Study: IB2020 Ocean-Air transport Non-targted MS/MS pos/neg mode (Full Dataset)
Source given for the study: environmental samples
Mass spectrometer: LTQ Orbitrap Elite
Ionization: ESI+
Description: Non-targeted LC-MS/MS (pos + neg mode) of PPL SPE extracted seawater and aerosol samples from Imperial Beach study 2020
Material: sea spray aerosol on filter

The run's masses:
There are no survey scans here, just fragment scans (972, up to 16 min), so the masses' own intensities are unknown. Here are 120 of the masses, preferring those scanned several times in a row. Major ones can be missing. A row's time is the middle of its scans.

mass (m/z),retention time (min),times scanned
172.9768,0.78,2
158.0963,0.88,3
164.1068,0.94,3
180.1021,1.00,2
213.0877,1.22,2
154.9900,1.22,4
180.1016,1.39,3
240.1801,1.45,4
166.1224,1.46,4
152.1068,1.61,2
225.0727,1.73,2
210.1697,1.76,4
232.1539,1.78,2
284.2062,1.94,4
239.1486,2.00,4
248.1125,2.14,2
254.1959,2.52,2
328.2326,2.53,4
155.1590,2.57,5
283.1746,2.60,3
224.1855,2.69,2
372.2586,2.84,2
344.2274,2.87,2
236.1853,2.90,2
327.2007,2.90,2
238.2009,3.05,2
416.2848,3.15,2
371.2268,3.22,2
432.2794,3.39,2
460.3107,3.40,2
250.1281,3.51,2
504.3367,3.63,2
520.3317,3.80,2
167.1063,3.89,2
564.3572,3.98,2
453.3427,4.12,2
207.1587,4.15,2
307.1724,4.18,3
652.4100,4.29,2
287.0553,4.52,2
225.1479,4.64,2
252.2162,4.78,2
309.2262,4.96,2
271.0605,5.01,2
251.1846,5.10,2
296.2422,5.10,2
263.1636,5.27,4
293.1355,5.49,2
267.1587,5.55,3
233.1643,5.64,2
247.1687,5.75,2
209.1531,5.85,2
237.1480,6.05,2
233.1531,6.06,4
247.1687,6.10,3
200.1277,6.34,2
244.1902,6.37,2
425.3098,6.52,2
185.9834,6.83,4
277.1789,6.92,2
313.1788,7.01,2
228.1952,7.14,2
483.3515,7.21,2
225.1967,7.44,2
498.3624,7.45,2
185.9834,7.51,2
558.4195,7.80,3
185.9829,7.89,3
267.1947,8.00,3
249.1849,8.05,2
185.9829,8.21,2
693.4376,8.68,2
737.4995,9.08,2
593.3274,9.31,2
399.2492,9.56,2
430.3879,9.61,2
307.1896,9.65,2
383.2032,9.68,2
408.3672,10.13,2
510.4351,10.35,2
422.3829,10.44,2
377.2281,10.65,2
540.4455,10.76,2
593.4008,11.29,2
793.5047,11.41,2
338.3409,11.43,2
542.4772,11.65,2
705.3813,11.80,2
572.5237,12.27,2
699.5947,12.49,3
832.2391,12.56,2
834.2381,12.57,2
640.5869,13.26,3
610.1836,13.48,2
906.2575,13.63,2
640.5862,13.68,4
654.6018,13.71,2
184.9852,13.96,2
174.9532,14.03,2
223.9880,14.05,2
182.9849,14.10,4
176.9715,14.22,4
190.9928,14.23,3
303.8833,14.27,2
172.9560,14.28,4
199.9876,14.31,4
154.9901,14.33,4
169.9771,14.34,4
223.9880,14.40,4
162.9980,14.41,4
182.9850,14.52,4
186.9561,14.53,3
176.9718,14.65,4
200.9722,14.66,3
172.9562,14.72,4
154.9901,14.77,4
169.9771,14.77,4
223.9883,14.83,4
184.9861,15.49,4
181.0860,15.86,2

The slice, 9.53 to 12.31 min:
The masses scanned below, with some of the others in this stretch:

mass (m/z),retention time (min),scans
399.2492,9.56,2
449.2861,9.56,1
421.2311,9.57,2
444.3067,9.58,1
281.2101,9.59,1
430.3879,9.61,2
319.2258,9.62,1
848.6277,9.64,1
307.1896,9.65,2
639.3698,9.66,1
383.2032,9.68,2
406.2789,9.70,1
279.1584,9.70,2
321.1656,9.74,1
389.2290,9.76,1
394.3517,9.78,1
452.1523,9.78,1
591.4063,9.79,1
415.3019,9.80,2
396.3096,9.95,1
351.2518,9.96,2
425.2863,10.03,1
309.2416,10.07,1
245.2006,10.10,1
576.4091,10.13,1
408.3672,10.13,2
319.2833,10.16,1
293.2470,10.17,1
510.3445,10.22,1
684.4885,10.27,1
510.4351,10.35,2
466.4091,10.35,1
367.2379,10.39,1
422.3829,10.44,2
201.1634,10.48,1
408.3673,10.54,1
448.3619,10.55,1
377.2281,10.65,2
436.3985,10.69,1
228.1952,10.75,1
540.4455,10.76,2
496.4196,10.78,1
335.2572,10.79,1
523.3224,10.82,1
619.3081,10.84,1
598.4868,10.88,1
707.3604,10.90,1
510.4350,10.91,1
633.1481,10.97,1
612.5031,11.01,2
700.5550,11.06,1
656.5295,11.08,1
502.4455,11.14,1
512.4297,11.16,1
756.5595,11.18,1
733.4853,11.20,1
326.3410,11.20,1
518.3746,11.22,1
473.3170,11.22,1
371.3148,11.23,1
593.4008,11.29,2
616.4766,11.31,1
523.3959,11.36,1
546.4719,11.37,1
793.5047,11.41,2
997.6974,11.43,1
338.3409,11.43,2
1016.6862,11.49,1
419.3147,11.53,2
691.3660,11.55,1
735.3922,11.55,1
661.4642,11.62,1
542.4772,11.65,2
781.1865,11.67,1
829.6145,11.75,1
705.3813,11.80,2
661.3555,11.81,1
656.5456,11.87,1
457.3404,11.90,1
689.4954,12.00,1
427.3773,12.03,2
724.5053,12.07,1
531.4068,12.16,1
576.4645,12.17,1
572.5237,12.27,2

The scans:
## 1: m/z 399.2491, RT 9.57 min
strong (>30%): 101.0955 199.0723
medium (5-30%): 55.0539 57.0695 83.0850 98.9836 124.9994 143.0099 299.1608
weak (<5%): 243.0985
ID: [M+H]+ of Tri(butoxyethyl)phosphate (C18H39O7P); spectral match. CCCCOCCOP(=O)(OCCOCCCC)OCCOCCCC.
Assigned peaks:
299.1608: C12H28O6P+
243.0985: C8H20O6P+
199.0723: C6H16O5P+
143.0099: C2H8O5P+
124.9994: C2H6O4P+
101.0955: C6H13O+
98.9836: H4O4P+
83.0850: C6H11+
57.0695: C4H9+

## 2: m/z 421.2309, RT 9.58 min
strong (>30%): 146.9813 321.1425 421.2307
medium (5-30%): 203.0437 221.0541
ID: Elutes with scan 1, and the two masses fit one molecule, C18H39O7P, as [M+H]+ there and [M+Na]+ here. The ion is then C18H39NaO7P+.
Assigned peaks:
421.2307: precursor
321.1425: C12H27NaO6P+
221.0541: C6H15NaO5P+
203.0437: C6H13NaO4P+
146.9813: C2H5NaO4P+

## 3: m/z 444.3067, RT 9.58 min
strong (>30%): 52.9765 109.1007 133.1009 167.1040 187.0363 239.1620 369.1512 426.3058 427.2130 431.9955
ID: By mass alone: 133.1009 C10H13+, 109.1007 C8H13+.

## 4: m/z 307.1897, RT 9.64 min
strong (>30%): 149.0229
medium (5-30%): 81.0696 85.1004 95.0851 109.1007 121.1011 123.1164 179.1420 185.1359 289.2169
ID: The ion is C18H27O4+. (p = 1.00). Class: Benzene and substituted derivatives.
Assigned peaks:
179.1420: C12H19O+
149.0229: C8H5O3+
123.1164: C9H15+
121.1011: C9H13+
109.1007: C8H13+
95.0851: C7H11+
85.1004: C6H13+
81.0696: C6H9+

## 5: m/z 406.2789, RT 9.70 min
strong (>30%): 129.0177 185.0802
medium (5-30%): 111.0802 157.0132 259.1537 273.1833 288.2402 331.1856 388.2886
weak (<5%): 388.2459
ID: Ion C20H40NO7+, likely [M+NH4]+ of C20H36O7; structure open. (p = 0.95). Class: Carboxylic acids and derivatives.
Ranked candidates for C20H36O7 [M+NH4]+:
0.28 CCCCCCOC(=O)C(O)(CC(=O)OCCCC)CC(=O)OCCCC
0.15 CCCCCCOC(=O)CC(O)(CC(=O)OCCCC)C(=O)OCCCC (in silico)
0.04 tributyl 2-ethoxypropane-1,2,3-tricarboxylate, CCCCOC(=O)CC(CC(=O)OCCCC)(OCC)C(=O)OCCCC
0.53 none of these
Assigned peaks:
273.1833: C18H25O2+
259.1537: C13H23O5+
185.0802: C9H13O4+
157.0132: C6H5O5+
129.0177: C5H5O4+
111.0802: C7H11O+

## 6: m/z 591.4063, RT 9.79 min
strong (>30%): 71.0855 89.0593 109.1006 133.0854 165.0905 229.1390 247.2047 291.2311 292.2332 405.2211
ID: By mass alone: 165.0905 C10H13O2+, 133.0854 C6H13O3+, 109.1006 C8H13+, 89.0593 C4H9O2+, 71.0855 C5H11+. Possible markers: 133.0854 (polyethylene glycol unit), 89.0593 (polyethylene glycol unit).

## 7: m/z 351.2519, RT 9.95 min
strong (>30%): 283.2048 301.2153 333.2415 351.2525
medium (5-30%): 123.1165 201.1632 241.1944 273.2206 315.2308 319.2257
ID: The ion is C21H35O4+. (p = 1.00). Class: Prenol lipids.
Assigned peaks:
351.2525: precursor
333.2415: C21H33O3+ (H2O lost)
319.2257: C20H31O3+ (CH4O lost)
315.2308: C21H31O2+ (2 H2O lost)
301.2153: C20H29O2+
283.2048: C20H27O+
273.2206: C19H29O+ (C2H6O3 lost)
241.1944: C18H25+
201.1632: C15H21+
123.1165: C9H15+

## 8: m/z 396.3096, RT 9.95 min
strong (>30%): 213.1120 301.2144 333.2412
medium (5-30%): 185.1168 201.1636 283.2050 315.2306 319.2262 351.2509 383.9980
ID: Tentative composition C23H42NO4+. (p = 0.81).
Assigned peaks:
351.2509: C21H35O4+ (C2H7N lost)
333.2412: C21H33O3+
319.2262: C20H31O3+
315.2306: C21H31O2+
301.2144: C20H29O2+
283.2050: C20H27O+
213.1120: C11H17O4+
201.1636: C15H21+
185.1168: C10H17O3+

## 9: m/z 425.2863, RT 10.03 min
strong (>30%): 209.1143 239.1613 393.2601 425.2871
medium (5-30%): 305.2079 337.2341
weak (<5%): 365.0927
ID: Ion C22H42NaO6+, likely [M+Na]+ of C22H42O6; structure open. (p = 0.95).
Assigned peaks:
425.2871: precursor
393.2601: C21H38NaO5+ (CH4O lost)
337.2341: C18H34NaO4+ (C4H8O2 lost)
305.2079: C17H30NaO3+
239.1613: C12H24NaO3+
209.1143: C10H18NaO3+

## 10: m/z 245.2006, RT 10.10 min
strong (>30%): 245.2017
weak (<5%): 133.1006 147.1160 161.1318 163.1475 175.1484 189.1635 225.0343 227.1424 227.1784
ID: Tentative composition C16H25N2+.

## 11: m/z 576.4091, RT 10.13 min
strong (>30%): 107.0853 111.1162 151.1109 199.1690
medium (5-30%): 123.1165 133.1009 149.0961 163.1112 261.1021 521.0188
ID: By mass alone: 163.1112 C11H15O+, 151.1109 C10H15O+, 149.0961 C10H13O+, 133.1009 C10H13+, 123.1165 C9H15+, 111.1162 C8H15+, 107.0853 C8H11+.

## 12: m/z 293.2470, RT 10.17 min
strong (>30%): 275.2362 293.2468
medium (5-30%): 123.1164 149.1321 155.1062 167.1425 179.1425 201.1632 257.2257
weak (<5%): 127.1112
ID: Ion C19H33O2+, likely [M+H]+ of C19H32O2; structure open. (p = 0.90).
Assigned peaks:
293.2468: precursor
275.2362: C19H31O+ (H2O lost)
257.2257: C19H29+ (2 H2O lost)
179.1425: C12H19O+
167.1425: C11H19O+
155.1062: C9H15O2+
149.1321: C11H17+
127.1112: C8H15O+
123.1164: C9H15+

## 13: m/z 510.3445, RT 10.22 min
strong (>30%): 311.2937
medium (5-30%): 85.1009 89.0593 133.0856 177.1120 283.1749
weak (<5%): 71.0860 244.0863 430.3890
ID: Formula candidates: C25H52NO7S+, score 0.49. By mass alone: 133.0856 C6H13O3+, 89.0593 C4H9O2+, 85.1009 C6H13+. Possible markers: 133.0856 (polyethylene glycol unit), 89.0593 (polyethylene glycol unit).

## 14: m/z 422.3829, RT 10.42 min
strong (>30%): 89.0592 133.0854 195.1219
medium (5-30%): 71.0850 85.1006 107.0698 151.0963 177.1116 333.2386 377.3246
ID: Ion C23H52NO5+, likely [M+NH4]+ of C23H48O5; structure open. (p = 0.93).
Ranked candidates for C23H48O5 [M+NH4]+:
0.26 2-[2-[2-(2-pentadecoxyethoxy)ethoxy]ethoxy]ethanol, CCCCCCCCCCCCCCCOCCOCCOCCOCCO
0.03 CCCCCCCCCCCC(C)CCOCCOCCOCCOCCO (in silico)
0.71 none of these
Assigned peaks:
377.3246: C21H45O5+ (C2H7N lost)
195.1219: C8H19O5+
151.0963: C6H15O4+
107.0698: C4H11O3+
85.1006: C6H13+
71.0850: C5H11+

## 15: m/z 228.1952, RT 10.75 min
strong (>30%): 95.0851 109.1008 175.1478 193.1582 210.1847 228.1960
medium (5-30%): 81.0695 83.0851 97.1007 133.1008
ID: The ion is C13H26NO2+. (p = 1.00). Class: Fatty Acyls.
Assigned peaks:
228.1960: precursor
210.1847: C13H24NO+ (H2O lost)
193.1582: C13H21O+ (H2O + NH3 lost)
175.1478: C13H19+ (2 H2O + NH3 lost)
133.1008: C10H13+
109.1008: C8H13+
97.1007: C7H13+
95.0851: C7H11+
83.0851: C6H11+
81.0695: C6H9+

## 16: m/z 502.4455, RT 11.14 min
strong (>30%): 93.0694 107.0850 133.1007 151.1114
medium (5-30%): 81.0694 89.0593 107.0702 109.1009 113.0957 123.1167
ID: Tentative composition C29H60NO5+. (p = 0.57).
Assigned peaks:
151.1114: C10H15O+
133.1007: C10H13+
123.1167: C9H15+
113.0957: C7H13O+
109.1009: C8H13+
107.0850: C8H11+
107.0702: C4H11O3+
93.0694: C7H9+
81.0694: C6H9+

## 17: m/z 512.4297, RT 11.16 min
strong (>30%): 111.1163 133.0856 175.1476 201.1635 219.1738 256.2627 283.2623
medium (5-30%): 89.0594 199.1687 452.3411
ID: By mass alone: 133.0856 C6H13O3+, 111.1163 C8H15+, 89.0594 C4H9O2+. Possible markers: 133.0856 (polyethylene glycol unit), 89.0594 (polyethylene glycol unit).

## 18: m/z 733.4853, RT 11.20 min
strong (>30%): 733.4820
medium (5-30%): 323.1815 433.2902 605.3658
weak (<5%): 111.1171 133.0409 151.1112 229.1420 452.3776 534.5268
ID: Ion C40H70NaO10+, likely [M+Na]+ of C40H70O10; structure open. This scan alone may not settle the call. (p = 0.83).
Assigned peaks:
733.4820: precursor
605.3658: C32H54NaO9+
433.2902: C24H42NaO5+
323.1815: C16H28NaO5+
229.1420: C12H21O4+
151.1112: C10H15O+
111.1171: C8H15+

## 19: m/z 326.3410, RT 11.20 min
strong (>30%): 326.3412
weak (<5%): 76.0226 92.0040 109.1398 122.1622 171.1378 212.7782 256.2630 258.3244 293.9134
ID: [M+H]+ of C21H43NO; a weak lead is amylamine-C16:0, CCCCCCCCCCCCCCCC(=O)NCCCCC or something close to it.

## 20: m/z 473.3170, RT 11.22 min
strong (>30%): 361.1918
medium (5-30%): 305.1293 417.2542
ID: Tentative composition C29H46O3P+. (p = 0.72). Class: Benzene and substituted derivatives.
Assigned peaks:
417.2542: C25H38O3P+ (C4H8 lost)
361.1918: C21H30O3P+
305.1293: C17H22O3P+

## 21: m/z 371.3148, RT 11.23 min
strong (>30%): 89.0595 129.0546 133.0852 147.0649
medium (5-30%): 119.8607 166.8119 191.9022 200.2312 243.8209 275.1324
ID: [M+H]+ of C22H42O4, probably Di(2-ethylhexyl) adipate, CCCCC(CC)COC(=O)CCCCC(=O)OCC(CC)CCCC. (p = 0.77).
Ranked candidates for C22H42O4 [M+H]+:
0.77 Di(2-ethylhexyl) adipate, CCCCC(CC)COC(=O)CCCCC(=O)OCC(CC)CCCC
0.23 none of these
Assigned peaks:
147.0649: C6H11O4+
129.0546: C6H9O3+

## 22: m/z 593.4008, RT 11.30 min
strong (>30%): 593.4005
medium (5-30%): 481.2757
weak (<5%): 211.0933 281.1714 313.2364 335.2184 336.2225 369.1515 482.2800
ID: Ion C32H58NaO8+, likely [M+Na]+ of C32H58O8; structure open. (p = 0.98).
Assigned peaks:
593.4005: precursor
481.2757: C24H42NaO8+
369.1515: C16H26NaO8+
335.2184: C18H32NaO4+
313.2364: C18H33O4+
281.1714: C14H26NaO4+
211.0933: C9H16NaO4+

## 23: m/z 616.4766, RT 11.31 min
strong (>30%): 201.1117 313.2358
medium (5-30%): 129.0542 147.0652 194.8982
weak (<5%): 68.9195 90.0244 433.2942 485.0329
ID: Ion C34H66NO8+, likely [M+NH4]+ of C34H62O8; structure open. (p = 0.88).
Assigned peaks:
313.2358: C18H33O4+
201.1117: C10H17O4+
147.0652: C6H11O4+
129.0542: C6H9O3+

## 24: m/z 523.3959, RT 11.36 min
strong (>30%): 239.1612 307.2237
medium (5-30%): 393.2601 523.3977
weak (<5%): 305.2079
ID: Tentative composition C29H56NaO6+. (p = 0.66).
Assigned peaks:
523.3977: precursor
393.2601: C21H38NaO5+
307.2237: C17H32NaO3+
239.1612: C12H24NaO3+

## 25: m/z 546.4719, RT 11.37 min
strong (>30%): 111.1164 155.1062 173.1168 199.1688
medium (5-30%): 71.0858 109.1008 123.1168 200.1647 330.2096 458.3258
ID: Formula candidates: C31H64NO6+, score 0.76. The first would be C31H60O6 as [M+NH4]+. Assuming C31H64NO6+: peaks explained: 200.1647 C11H22NO2+, 199.1688 C12H23O2+, 173.1168 C9H17O3+, 155.1062 C9H15O2+, 123.1168 C9H15+, 111.1164 C8H15+, 109.1008 C8H13+, 71.0858 C5H11+.

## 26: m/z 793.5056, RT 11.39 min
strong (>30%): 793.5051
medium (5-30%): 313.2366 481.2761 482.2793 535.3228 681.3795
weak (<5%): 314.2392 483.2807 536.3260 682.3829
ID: Tentative composition C42H74NaO12+. (p = 0.58).
Ranked candidates for C42H74O12 [M+Na]+:
0.11 CCCCC(CC)COC(=O)CCCCC(=O)OCC(C)COC(=O)CCCCC(=O)OCC(C)COC(=O)CCCCC(=O)OCC(CC)CCCC (in silico)
0.89 none of these
Assigned peaks:
793.5051: precursor
681.3795: C34H58NaO12+
535.3228: C28H48NaO8+
481.2761: C24H42NaO8+
313.2366: C18H33O4+

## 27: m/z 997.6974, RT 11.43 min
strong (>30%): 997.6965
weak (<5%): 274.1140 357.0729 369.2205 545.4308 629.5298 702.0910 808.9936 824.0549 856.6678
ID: Tentative composition C50H102NaO17+. Another ion of the same compound would help confirm this.

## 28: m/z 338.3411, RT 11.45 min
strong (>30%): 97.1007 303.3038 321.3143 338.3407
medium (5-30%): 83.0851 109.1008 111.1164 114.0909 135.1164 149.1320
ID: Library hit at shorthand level: FA 22:1 amide | C22H43NO | [M+H]+.
Assigned peaks:
338.3407: precursor
321.3143: C22H41O+ (NH3 lost)
303.3038: C22H39+ (H2O + NH3 lost)
149.1320: C11H17+
135.1164: C10H15+
114.0909: C6H12NO+
111.1164: C8H15+
109.1008: C8H13+
97.1007: C7H13+
83.0851: C6H11+

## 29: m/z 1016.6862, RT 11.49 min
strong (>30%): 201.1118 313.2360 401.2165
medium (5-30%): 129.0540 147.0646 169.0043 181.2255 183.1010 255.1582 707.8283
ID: Tentative composition C54H98NO16+. (p = 0.51).
Ranked candidates for C54H94O16 [M+NH4]+:
0.16 CCCC1(O)C(O)C(C)CC=CC=CC(CC(C)O)CCC2OC3(CCC(C)C(C(C)C(O)CC)O3)C(C)C(OC(=O)C=CC(C)C(O)C(C)C(O)C(OC3CCC(O)C(C)O3)C(O)C(O)C1O)C2C
0.84 none of these
Assigned peaks:
401.2165: C20H33O8+
313.2360: C18H33O4+
255.1582: C14H23O4+
201.1118: C10H17O4+
183.1010: C10H15O3+
147.0646: C6H11O4+
129.0540: C6H9O3+

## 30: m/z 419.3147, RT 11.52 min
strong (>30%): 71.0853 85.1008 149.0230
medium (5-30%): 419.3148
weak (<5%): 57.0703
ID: Formula candidates: C26H43O4+, score 0.80. The first would be C26H42O4 as [M+H]+. Assuming C26H43O4+: assigned ions: 149.0230 C8H5O3+, 85.1008 C6H13+, 71.0853 C5H11+, 57.0703 C4H9+.

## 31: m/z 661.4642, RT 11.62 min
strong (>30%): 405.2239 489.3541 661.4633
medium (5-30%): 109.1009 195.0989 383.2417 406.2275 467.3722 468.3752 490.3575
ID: Tentative composition C37H66NaO8+.
Assigned peaks:
661.4633: precursor
489.3541: C28H50NaO5+
467.3722: C28H51O5+
405.2239: C21H34NaO6+
383.2417: C21H35O6+
195.0989: C9H16NaO3+
109.1009: C8H13+

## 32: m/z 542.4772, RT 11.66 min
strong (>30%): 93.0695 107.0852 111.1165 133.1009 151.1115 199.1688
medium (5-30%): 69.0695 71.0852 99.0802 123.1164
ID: Formula candidates: C32H64NO5+, score 0.80. The first would be C32H60O5 as [M+NH4]+. Assuming C32H64NO5+: fragments: 199.1688 C12H23O2+, 151.1115 C10H15O+, 133.1009 C10H13+, 123.1164 C9H15+, 111.1165 C8H15+, 107.0852 C8H11+, 99.0802 C6H11O+, 93.0695 C7H9+, 71.0852 C5H11+, 69.0695 C5H9+.

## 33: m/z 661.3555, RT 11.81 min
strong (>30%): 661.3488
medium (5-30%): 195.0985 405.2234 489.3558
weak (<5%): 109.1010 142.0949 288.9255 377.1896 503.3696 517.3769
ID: By mass alone: 109.1010 C8H13+.

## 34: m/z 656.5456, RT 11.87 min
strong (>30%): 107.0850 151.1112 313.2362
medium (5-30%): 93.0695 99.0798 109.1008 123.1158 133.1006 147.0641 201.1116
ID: Formula candidates: C38H74NO7+, score 0.46. By mass alone: 151.1112 C10H15O+, 133.1006 C10H13+, 109.1008 C8H13+, 107.0850 C8H11+, 99.0798 C6H11O+, 93.0695 C7H9+.

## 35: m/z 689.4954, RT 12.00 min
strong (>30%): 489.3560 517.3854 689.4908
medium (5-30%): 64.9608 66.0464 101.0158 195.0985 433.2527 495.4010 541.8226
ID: The ion is C39H70NaO8+. This scan alone may not settle the call.

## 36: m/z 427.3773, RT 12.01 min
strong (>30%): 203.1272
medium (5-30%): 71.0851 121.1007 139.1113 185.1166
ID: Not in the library, but it fragments like Di(2-ethylhexyl) adipate (CCCCC(CC)COC(=O)CCCCC(=O)OCC(CC)CCCC) offset by +56.0626 = +C4H8. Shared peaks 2, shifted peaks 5. Formula C26H50O4, [M+H]+. The formula is firmer than the structure.
Assigned peaks:
203.1272: C10H19O4+
185.1166: C10H17O3+
71.0851: C5H11+

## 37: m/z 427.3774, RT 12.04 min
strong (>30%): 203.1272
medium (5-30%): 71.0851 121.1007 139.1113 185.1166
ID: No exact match. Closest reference: Di(2-ethylhexyl) adipate, CCCCC(CC)COC(=O)CCCCC(=O)OCC(CC)CCCC ([M+H]+ 371.3156), shifted by +56.0626 (+C4H8). (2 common, 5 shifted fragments) Likely C26H50O4, observed as [M+H]+. Treat the relationship as a lead only.
Assigned peaks:
203.1272: C10H19O4+
185.1166: C10H17O3+
71.0851: C5H11+

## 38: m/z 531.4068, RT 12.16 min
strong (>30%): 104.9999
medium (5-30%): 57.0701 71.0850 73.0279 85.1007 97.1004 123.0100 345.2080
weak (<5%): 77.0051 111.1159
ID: Likely CCCCCCCCCCCCOC(=O)CCSCCC(=O)OCCCCCCC(O)CCCCC or a close isomer (C30H58O5S, [M+H]+). (p = 0.85). Class: Carboxylic acids and derivatives.
Assigned peaks:
345.2080: C18H33O4S+
123.0100: C3H7O3S+
111.1159: C8H15+
104.9999: C3H5O2S+
97.1004: C7H13+
85.1007: C6H13+
73.0279: C3H5O2+
71.0850: C5H11+
57.0701: C4H9+

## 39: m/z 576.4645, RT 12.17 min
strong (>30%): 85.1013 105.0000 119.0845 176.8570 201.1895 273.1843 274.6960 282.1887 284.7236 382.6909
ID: Tentative composition C32H66NO5S+.

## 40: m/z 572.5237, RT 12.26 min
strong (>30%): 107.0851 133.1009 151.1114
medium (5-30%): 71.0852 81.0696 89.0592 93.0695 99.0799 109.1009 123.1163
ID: C34H70NO5+ fits the precursor's mass; [M+NH4]+ of C34H66O5. Structure not assigned.
Assigned peaks:
151.1114: C10H15O+
133.1009: C10H13+
123.1163: C9H15+
109.1009: C8H13+
107.0851: C8H11+
99.0799: C6H11O+
93.0695: C7H9+
81.0696: C6H9+
71.0852: C5H11+

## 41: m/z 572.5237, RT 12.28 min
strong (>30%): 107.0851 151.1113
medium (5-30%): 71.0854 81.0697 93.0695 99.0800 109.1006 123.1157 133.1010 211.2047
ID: Formula candidates: C34H70NO5+, score 0.83. The first would be C34H66O5 as [M+NH4]+. Assuming C34H70NO5+: fragment formulas: 211.2047 C14H27O+, 151.1113 C10H15O+, 133.1010 C10H13+, 123.1157 C9H15+, 109.1006 C8H13+, 107.0851 C8H11+, 99.0800 C6H11O+, 93.0695 C7H9+, 81.0697 C6H9+, 71.0854 C5H11+.

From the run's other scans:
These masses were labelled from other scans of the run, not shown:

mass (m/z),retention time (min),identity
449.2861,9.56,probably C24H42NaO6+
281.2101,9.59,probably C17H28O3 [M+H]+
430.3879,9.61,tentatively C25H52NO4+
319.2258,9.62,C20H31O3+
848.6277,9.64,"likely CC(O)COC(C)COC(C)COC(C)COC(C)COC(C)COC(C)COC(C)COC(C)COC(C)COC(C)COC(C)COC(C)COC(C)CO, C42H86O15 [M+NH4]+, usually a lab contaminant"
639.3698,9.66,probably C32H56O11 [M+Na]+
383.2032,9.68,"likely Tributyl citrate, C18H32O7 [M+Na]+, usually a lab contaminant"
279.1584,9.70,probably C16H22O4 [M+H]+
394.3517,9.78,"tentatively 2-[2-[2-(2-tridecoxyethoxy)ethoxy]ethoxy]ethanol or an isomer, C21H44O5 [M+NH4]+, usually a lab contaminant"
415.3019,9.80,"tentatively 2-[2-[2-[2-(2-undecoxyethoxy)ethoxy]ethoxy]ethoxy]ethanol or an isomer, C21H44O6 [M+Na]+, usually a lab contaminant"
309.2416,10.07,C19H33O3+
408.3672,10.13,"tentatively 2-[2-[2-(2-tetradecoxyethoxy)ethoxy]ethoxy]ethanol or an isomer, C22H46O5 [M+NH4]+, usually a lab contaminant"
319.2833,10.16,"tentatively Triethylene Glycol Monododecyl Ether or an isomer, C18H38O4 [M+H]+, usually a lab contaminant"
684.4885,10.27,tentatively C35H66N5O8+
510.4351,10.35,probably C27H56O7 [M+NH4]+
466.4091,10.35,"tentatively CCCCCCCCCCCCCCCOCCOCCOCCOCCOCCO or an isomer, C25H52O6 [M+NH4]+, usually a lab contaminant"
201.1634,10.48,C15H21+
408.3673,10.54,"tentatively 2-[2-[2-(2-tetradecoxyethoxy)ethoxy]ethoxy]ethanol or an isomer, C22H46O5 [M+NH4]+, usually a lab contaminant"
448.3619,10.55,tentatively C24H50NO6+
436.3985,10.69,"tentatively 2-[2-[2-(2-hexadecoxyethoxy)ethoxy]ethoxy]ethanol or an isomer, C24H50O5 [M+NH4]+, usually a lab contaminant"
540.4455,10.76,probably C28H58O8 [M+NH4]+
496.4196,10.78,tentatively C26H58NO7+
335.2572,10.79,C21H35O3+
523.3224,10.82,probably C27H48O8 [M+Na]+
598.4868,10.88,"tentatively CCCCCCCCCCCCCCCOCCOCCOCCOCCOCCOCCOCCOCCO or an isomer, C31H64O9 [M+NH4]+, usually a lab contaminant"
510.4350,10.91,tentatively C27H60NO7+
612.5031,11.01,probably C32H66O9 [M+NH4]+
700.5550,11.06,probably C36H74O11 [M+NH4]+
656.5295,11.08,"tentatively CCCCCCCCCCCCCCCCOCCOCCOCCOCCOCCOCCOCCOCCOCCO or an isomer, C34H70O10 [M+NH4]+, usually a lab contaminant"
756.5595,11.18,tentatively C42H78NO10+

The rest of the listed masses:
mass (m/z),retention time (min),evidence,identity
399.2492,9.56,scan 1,"putatively Tri(butoxyethyl)phosphate, C18H39O7P [M+H]+, usually a lab contaminant"
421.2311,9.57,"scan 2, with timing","probably [M+Na]+ of the molecule that gives 399.2492 (putatively Tri(butoxyethyl)phosphate), usually a lab contaminant"
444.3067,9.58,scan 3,not assigned
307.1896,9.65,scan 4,C18H27O4+
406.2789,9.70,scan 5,probably C20H36O7 [M+NH4]+
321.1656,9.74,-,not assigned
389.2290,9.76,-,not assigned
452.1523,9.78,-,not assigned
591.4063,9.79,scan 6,not assigned
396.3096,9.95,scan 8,tentatively C23H42NO4+
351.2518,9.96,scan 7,C21H35O4+
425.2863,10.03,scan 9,probably C22H42O6 [M+Na]+
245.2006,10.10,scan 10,tentatively C16H25N2+
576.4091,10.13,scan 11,not assigned
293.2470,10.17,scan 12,probably C19H32O2 [M+H]+
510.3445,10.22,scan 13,not assigned
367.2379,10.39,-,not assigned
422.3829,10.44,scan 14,probably C23H48O5 [M+NH4]+
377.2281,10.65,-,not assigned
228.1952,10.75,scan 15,C13H26NO2+
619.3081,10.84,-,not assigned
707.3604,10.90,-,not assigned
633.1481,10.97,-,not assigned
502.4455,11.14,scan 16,tentatively C29H60NO5+
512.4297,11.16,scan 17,not assigned
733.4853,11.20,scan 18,probably C40H70O10 [M+Na]+
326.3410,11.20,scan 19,"tentatively amylamine-C16:0 or an isomer, C21H43NO [M+H]+, usually a lab contaminant"
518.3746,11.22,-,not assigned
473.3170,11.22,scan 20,tentatively C29H46O3P+
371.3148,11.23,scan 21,"likely Di(2-ethylhexyl) adipate, C22H42O4 [M+H]+, usually a lab contaminant"
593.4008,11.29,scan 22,probably C32H58O8 [M+Na]+
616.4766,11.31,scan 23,probably C34H62O8 [M+NH4]+
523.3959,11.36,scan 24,tentatively C29H56NaO6+
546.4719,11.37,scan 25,not assigned
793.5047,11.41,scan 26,tentatively C42H74NaO12+
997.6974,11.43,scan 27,tentatively C50H102NaO17+
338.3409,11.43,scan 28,"putatively FA 22:1 amide, C22H43NO [M+H]+, usually a lab contaminant"
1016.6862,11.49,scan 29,tentatively C54H98NO16+
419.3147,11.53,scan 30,not assigned
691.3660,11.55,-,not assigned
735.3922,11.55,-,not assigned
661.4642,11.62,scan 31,tentatively C37H66NaO8+
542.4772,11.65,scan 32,not assigned
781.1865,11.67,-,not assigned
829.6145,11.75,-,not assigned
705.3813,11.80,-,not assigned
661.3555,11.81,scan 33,not assigned
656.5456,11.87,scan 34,not assigned
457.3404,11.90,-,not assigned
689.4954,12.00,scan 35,probably C39H70NaO8+
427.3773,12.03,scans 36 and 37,probably C26H50O4 [M+H]+
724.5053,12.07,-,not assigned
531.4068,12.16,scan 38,"likely CCCCCCCCCCCCOC(=O)CCSCCC(=O)OCCCCCCC(O)CCCCC or an isomer, C30H58O5S [M+H]+, usually a lab contaminant"
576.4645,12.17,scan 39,tentatively C32H66NO5S+
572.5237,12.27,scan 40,probably C34H66O5 [M+NH4]+

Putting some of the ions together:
- At 9.56 min, 2 masses probably come from one molecule, putatively Tri(butoxyethyl)phosphate (C18H39O7P), usually a lab contaminant: 399.2492 [M+H]+ and 421.2311 [M+Na]+.